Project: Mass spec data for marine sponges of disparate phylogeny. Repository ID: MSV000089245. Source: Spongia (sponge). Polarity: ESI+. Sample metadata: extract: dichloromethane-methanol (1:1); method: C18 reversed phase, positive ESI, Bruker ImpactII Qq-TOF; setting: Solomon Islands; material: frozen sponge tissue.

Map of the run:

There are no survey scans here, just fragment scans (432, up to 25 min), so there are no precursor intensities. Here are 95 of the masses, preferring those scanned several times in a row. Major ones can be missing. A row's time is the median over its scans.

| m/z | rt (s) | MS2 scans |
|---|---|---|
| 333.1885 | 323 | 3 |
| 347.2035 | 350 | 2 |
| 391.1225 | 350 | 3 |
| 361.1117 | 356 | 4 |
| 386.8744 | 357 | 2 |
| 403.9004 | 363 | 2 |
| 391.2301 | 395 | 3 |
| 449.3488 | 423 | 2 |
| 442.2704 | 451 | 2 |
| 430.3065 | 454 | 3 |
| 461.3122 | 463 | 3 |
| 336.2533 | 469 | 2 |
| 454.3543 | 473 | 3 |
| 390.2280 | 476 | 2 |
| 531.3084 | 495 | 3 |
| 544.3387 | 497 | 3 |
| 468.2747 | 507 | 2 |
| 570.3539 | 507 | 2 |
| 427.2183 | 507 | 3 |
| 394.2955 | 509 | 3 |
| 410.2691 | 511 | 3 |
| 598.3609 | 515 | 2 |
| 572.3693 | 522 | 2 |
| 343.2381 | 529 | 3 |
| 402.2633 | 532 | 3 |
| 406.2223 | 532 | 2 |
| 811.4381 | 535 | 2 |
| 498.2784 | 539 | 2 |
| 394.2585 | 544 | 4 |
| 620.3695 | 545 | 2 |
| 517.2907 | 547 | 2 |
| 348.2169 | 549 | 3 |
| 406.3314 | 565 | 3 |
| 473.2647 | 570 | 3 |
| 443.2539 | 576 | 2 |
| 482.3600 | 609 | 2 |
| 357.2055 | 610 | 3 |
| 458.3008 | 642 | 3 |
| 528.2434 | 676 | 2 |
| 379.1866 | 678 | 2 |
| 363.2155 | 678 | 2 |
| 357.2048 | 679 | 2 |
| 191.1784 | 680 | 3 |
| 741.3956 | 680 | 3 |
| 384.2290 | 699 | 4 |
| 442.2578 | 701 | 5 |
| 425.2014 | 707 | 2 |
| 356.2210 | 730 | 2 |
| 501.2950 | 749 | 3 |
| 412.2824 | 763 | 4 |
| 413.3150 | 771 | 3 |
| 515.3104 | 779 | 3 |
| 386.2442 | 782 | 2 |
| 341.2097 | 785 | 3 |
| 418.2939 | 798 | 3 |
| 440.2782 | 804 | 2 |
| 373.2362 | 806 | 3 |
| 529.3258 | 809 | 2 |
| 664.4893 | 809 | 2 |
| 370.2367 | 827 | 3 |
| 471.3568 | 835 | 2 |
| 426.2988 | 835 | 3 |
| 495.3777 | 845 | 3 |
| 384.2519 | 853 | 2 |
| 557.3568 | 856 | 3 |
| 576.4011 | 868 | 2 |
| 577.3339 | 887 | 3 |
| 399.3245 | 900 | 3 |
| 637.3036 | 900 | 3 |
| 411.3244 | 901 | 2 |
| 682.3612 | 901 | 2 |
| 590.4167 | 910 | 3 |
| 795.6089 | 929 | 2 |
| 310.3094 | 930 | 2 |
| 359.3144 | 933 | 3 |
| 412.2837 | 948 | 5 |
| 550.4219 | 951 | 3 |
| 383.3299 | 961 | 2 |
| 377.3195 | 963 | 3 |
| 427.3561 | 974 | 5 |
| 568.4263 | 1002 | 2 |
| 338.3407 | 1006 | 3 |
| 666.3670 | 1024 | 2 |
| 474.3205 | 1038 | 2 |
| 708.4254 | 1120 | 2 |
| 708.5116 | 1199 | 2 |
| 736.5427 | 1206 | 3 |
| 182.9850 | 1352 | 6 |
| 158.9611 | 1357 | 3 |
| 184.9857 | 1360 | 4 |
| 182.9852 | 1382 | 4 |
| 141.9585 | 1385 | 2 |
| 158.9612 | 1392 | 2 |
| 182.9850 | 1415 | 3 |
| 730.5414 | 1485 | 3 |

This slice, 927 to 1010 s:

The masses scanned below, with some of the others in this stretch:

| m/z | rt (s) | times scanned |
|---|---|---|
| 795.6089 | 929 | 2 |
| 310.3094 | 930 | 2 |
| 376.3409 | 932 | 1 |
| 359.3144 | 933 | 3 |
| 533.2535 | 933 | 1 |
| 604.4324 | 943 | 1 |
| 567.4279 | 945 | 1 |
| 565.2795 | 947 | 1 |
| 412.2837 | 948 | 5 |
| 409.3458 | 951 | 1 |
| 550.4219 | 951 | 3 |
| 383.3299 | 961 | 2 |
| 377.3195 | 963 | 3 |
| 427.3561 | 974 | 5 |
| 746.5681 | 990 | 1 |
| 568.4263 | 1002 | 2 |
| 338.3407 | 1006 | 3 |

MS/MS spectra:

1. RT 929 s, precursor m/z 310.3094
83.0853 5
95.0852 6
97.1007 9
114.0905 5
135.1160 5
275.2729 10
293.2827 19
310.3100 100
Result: Precursor loses NH3 to 293.2827, H2O + NH3 to 275.2729. Fragments: 293.2827 C20H37O+, 275.2729 C20H35+. Ion C20H40NO+, likely [M+H]+ of C20H39NO; structure open.

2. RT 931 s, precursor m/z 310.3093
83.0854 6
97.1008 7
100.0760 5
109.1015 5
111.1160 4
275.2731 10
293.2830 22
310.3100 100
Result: Assigned ions: 293.2830 C20H37O+, 275.2731 C20H35+, 97.1008 C7H13+. Ion C20H40NO+, likely [M+H]+ of C20H39NO; structure open.

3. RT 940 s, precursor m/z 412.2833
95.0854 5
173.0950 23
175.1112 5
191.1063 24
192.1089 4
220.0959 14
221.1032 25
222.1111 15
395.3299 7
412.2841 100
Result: Assigned ions: 222.1111 C12H16NO3+, 220.0959 C12H14NO3+, 191.1063 C12H15O2+, 173.0950 C12H13O+. Ion C26H38NO3+, likely [M+H]+ of C26H37NO3; structure open.
Candidates for C26H37NO3 [M+H]+, with the chance of each: C=C1CCCC2C1(C)CCC(C)C2(C)CC1=C(O)C(N2CCCCC2)=CC(=O)C1=O (in silico) 0.17 | none of these 0.83

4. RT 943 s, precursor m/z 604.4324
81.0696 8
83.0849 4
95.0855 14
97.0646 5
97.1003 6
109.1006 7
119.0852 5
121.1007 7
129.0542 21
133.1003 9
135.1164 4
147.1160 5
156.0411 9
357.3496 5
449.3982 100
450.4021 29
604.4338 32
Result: Peaks explained: 449.3982 C29H53O3+, 129.0542 C6H9O3+, 95.0855 C7H11+. Best ion formula, uncertain: C32H63NO7P+.

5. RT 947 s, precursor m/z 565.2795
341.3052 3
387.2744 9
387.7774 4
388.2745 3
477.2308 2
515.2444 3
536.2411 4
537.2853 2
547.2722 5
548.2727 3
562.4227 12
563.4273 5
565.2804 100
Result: Precursor loses CO to 537.2853. Best ion formula, uncertain: C34H37N4O4+. A better scan would help confirm this.

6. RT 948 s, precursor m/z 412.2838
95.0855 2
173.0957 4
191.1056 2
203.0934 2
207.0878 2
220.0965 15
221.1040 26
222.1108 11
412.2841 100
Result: Fragments: 222.1108 C12H16NO3+, 220.0965 C12H14NO3+, 191.1056 C12H15O2+, 173.0957 C12H13O+. Ion C26H38NO3+, likely [M+H]+ of C26H37NO3; structure open.
Candidates for C26H37NO3 [M+H]+, with the chance of each: C=C1CCCC2C1(C)CCC(C)C2(C)CC1=C(O)C(N2CCCCC2)=CC(=O)C1=O (in silico) 0.17 | none of these 0.83

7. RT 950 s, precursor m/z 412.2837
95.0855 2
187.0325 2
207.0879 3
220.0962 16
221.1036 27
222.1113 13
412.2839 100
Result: Fragment formulas: 222.1113 C12H16NO3+, 220.0962 C12H14NO3+, 95.0855 C7H11+. Best ion formula, uncertain: C26H38NO3+.
Candidates for C26H37NO3 [M+H]+, with the chance of each: C=C1CCCC2C1(C)CCC(C)C2(C)CC1=C(O)C(N2CCCCC2)=CC(=O)C1=O (in silico) 0.14 | none of these 0.86

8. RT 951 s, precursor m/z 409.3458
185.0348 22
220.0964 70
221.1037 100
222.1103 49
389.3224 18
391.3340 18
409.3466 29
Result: Precursor loses H2O to 391.3340. Best ion formula, uncertain: C29H45O+. A better scan would help confirm this. Some main peaks are unassigned, so the spectrum may be mixed.

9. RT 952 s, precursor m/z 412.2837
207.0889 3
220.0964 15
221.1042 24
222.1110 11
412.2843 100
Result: Assigned product ions: 222.1110 C12H16NO3+, 220.0964 C12H14NO3+. Best ion formula, uncertain: C26H38NO3+.
Candidates for C26H37NO3 [M+H]+, with the chance of each: C=C1CCCC2C1(C)CCC(C)C2(C)CC1=C(O)C(N2CCCCC2)=CC(=O)C1=O (in silico) 0.14 | none of these 0.86

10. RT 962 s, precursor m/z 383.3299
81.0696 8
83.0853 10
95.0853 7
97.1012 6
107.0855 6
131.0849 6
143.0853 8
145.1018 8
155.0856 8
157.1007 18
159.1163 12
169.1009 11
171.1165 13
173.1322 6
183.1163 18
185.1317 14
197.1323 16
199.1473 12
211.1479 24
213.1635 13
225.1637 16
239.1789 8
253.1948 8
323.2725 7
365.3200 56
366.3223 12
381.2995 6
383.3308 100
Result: Assigned ions: 365.3200 C27H41+, 211.1479 C16H19+, 157.1007 C12H13+. The ion is C27H43O+.
Candidates, with the chance of each: CC(C)CCCC(C)C1CC=C2C3=C(CCC21C)C1(C)CCC(O)CC1=CC3 as [M+H]+ 0.08 | CC(C)CCCC(C)C1CCC2C3C(O)C=C4CC(O)CCC4(C)C3CC(O)C12C as [M+H-2H2O]+ 0.06 | none of these 0.86

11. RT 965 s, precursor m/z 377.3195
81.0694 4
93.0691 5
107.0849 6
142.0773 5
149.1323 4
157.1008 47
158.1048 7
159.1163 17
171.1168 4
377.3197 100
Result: Fragment formulas: 159.1163 C12H15+, 157.1008 C12H13+, 107.0849 C8H11+, 93.0691 C7H9+. The ion is C28H41+.

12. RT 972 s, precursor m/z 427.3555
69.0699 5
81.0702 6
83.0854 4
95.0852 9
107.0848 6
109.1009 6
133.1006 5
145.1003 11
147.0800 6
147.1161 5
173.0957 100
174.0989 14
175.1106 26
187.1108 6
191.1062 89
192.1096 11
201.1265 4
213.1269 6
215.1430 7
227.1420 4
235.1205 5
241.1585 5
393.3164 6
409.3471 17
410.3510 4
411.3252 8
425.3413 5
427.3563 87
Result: Fragments: 409.3471 C29H45O+, 191.1062 C12H15O2+, 175.1106 C12H15O+, 173.0957 C12H13O+. Ion C29H47O2+, likely [M+H]+ of C29H46O2; structure open.
Candidates for C29H46O2 [M+H]+, with the chance of each: CCC(CCC(C)C1CCC2C3=C(CCC21C)C1(C)CCC(O)CC1=CC3=O)C(C)C 0.31 | none of these 0.69

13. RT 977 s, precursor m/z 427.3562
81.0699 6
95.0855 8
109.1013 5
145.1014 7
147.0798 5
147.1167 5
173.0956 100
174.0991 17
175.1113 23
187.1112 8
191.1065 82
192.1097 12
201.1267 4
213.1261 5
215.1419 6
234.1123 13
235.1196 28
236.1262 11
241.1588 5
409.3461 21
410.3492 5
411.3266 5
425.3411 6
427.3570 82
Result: Ion C29H47O2+, likely [M+H]+ of C29H46O2; structure open. Likely class: Steroids and steroid derivatives.
Candidates for C29H46O2 [M+H]+, with the chance of each: CCC(CCC(C)C1CCC2C3=C(CCC21C)C1(C)CCC(O)CC1=CC3=O)C(C)C 0.31 | none of these 0.69

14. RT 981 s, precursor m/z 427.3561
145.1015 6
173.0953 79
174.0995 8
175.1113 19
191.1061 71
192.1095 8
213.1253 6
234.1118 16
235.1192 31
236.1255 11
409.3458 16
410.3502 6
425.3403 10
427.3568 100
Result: Assigned product ions: 191.1061 C12H15O2+, 173.0953 C12H13O+. Ion C29H47O2+, likely [M+H]+ of C29H46O2; structure open.
Candidates for C29H46O2 [M+H]+, with the chance of each: CCC(CCC(C)C1CCC2C3=C(CCC21C)C1(C)CCC(O)CC1=CC3=O)C(C)C 0.31 | none of these 0.69

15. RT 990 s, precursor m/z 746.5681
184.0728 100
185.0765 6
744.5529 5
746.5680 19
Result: Ion C41H81NO8P+, likely [M+H]+ of C41H80NO8P; structure open.

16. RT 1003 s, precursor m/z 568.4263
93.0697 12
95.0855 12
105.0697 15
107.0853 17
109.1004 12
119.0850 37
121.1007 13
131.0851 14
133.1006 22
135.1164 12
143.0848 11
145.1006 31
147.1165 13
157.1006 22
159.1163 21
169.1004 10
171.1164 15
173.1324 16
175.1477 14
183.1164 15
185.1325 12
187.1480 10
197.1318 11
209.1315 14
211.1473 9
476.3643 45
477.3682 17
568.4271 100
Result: Small ions: 159.1163 C12H15+, 157.1006 C12H13+, 145.1006 C11H13+, 119.0850 C9H11+, 107.0853 C8H11+.

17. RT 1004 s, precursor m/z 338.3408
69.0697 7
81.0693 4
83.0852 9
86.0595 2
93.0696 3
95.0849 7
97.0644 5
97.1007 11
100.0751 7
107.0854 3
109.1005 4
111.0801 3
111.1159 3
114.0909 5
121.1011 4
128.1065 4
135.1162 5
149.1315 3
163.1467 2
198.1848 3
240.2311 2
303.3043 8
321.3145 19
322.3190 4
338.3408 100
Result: Fragments: 321.3145 C22H41O+, 303.3043 C22H39+, 97.1007 C7H13+, 95.0849 C7H11+, 83.0852 C6H11+, 69.0697 C5H9+. Lipid FA 22:1 amide (C22H43NO, [M+H]+); chains and positions are not fixed.

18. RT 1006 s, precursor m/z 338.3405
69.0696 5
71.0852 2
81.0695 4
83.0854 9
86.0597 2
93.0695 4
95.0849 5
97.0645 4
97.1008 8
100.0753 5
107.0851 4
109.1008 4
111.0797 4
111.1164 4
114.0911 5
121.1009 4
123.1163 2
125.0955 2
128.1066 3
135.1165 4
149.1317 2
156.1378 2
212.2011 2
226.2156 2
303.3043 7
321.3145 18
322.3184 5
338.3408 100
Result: Fragment formulas: 321.3145 C22H41O+, 97.1008 C7H13+, 83.0854 C6H11+. Ion C22H44NO+, likely [M+H]+ of C22H43NO; structure open.

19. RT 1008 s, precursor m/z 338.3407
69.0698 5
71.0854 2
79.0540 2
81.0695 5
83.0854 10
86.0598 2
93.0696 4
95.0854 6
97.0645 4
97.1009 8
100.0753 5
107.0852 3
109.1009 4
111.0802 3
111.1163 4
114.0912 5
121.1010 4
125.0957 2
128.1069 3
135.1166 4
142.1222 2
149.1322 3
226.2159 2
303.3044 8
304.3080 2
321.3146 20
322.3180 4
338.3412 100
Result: Assigned ions: 321.3146 C22H41O+, 97.1009 C7H13+, 83.0854 C6H11+. Ion C22H44NO+, likely [M+H]+ of C22H43NO; structure open.

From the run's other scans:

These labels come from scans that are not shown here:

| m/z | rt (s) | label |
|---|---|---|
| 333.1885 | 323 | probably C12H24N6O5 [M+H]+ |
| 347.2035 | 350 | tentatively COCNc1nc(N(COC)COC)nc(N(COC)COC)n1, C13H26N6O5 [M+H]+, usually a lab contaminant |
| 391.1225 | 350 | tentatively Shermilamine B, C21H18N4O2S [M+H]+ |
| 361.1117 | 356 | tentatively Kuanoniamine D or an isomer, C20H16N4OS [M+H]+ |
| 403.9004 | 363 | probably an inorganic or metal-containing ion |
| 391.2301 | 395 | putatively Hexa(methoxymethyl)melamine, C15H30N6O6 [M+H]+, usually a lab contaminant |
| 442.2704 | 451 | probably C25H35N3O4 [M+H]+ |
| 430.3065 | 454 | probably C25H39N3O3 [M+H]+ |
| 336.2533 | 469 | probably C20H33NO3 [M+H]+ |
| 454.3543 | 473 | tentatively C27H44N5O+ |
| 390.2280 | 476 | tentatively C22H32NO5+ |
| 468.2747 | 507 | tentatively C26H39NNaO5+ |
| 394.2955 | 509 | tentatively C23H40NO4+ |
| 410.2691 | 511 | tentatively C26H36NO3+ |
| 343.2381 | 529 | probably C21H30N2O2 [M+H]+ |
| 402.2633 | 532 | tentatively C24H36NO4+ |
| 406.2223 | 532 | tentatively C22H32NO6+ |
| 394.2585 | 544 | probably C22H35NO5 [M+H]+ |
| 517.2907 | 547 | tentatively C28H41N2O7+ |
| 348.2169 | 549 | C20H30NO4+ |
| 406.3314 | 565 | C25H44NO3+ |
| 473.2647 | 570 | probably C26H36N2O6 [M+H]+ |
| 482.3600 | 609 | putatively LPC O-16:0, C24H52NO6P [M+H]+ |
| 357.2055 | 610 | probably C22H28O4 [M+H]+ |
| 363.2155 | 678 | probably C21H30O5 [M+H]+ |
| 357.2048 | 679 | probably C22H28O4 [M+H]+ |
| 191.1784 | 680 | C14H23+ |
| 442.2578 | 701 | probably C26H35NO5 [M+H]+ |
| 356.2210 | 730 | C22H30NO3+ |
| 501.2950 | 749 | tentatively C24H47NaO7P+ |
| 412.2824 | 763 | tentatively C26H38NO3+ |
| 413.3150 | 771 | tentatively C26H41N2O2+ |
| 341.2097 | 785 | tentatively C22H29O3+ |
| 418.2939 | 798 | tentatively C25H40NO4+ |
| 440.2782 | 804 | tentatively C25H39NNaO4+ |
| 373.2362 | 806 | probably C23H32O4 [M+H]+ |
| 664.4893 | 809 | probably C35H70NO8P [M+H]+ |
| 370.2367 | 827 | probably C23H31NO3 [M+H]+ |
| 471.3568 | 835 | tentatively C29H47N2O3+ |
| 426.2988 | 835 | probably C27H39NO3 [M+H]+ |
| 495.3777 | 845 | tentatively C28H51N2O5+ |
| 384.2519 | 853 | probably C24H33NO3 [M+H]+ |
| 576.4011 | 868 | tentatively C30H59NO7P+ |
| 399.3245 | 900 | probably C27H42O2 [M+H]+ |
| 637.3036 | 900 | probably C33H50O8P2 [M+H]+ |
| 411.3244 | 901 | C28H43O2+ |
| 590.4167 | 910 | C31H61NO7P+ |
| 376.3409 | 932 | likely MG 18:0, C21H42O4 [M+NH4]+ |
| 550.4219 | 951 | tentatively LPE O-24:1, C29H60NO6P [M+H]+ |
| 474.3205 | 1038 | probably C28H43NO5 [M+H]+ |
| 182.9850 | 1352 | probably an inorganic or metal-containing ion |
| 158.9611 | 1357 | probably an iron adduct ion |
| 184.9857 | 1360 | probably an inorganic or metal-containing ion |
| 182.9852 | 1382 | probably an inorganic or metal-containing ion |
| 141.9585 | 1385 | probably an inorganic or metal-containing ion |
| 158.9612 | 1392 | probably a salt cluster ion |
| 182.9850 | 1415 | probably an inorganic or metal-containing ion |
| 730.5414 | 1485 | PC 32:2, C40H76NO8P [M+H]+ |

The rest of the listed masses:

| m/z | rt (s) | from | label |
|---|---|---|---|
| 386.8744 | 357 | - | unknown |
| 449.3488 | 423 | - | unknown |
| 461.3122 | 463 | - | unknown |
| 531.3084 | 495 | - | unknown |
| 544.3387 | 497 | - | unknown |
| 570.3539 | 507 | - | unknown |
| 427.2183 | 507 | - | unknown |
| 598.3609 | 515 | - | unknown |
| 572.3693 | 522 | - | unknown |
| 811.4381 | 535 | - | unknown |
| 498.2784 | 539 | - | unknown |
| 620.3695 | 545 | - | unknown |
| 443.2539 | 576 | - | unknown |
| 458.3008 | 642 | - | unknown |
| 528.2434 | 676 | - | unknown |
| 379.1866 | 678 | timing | probably [M+Na]+ of the molecule that gives 357.2048 (C22H28O4) |
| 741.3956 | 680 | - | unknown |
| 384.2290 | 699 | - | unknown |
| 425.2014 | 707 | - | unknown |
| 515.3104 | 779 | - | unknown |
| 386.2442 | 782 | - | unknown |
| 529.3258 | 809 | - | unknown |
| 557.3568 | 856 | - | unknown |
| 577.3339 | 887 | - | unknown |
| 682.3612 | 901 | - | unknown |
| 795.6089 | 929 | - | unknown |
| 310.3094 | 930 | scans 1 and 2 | probably C20H39NO [M+H]+ |
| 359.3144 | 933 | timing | probably [M+H]+ of the molecule that gives 376.3409 (likely MG 18:0) |
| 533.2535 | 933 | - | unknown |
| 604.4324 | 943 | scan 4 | tentatively C32H63NO7P+ |
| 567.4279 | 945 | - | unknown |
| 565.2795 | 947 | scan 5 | tentatively C34H37N4O4+ |
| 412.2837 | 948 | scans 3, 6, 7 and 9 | probably C26H37NO3 [M+H]+ |
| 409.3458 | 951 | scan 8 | tentatively C29H45O+ (the spectrum may be mixed) |
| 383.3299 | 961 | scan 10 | C27H43O+ |
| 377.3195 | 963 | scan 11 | C28H41+ |
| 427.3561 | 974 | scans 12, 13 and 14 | probably C29H46O2 [M+H]+ |
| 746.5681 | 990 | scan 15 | probably C41H80NO8P [M+H]+ |
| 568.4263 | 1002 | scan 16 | unknown |
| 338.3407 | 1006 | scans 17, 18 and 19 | FA 22:1 amide, C22H43NO [M+H]+, usually a lab contaminant |
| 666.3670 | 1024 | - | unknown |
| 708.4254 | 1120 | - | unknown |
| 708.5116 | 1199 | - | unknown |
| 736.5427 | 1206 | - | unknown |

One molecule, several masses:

- At 679 s, 2 masses probably come from one molecule, C22H28O4: 357.2048 [M+H]+ and 379.1866 [M+Na]+.
- At 932 s, 2 masses probably come from one molecule, likely MG 18:0 (C21H42O4): 376.3409 [M+NH4]+ and 359.3144 [M+H]+.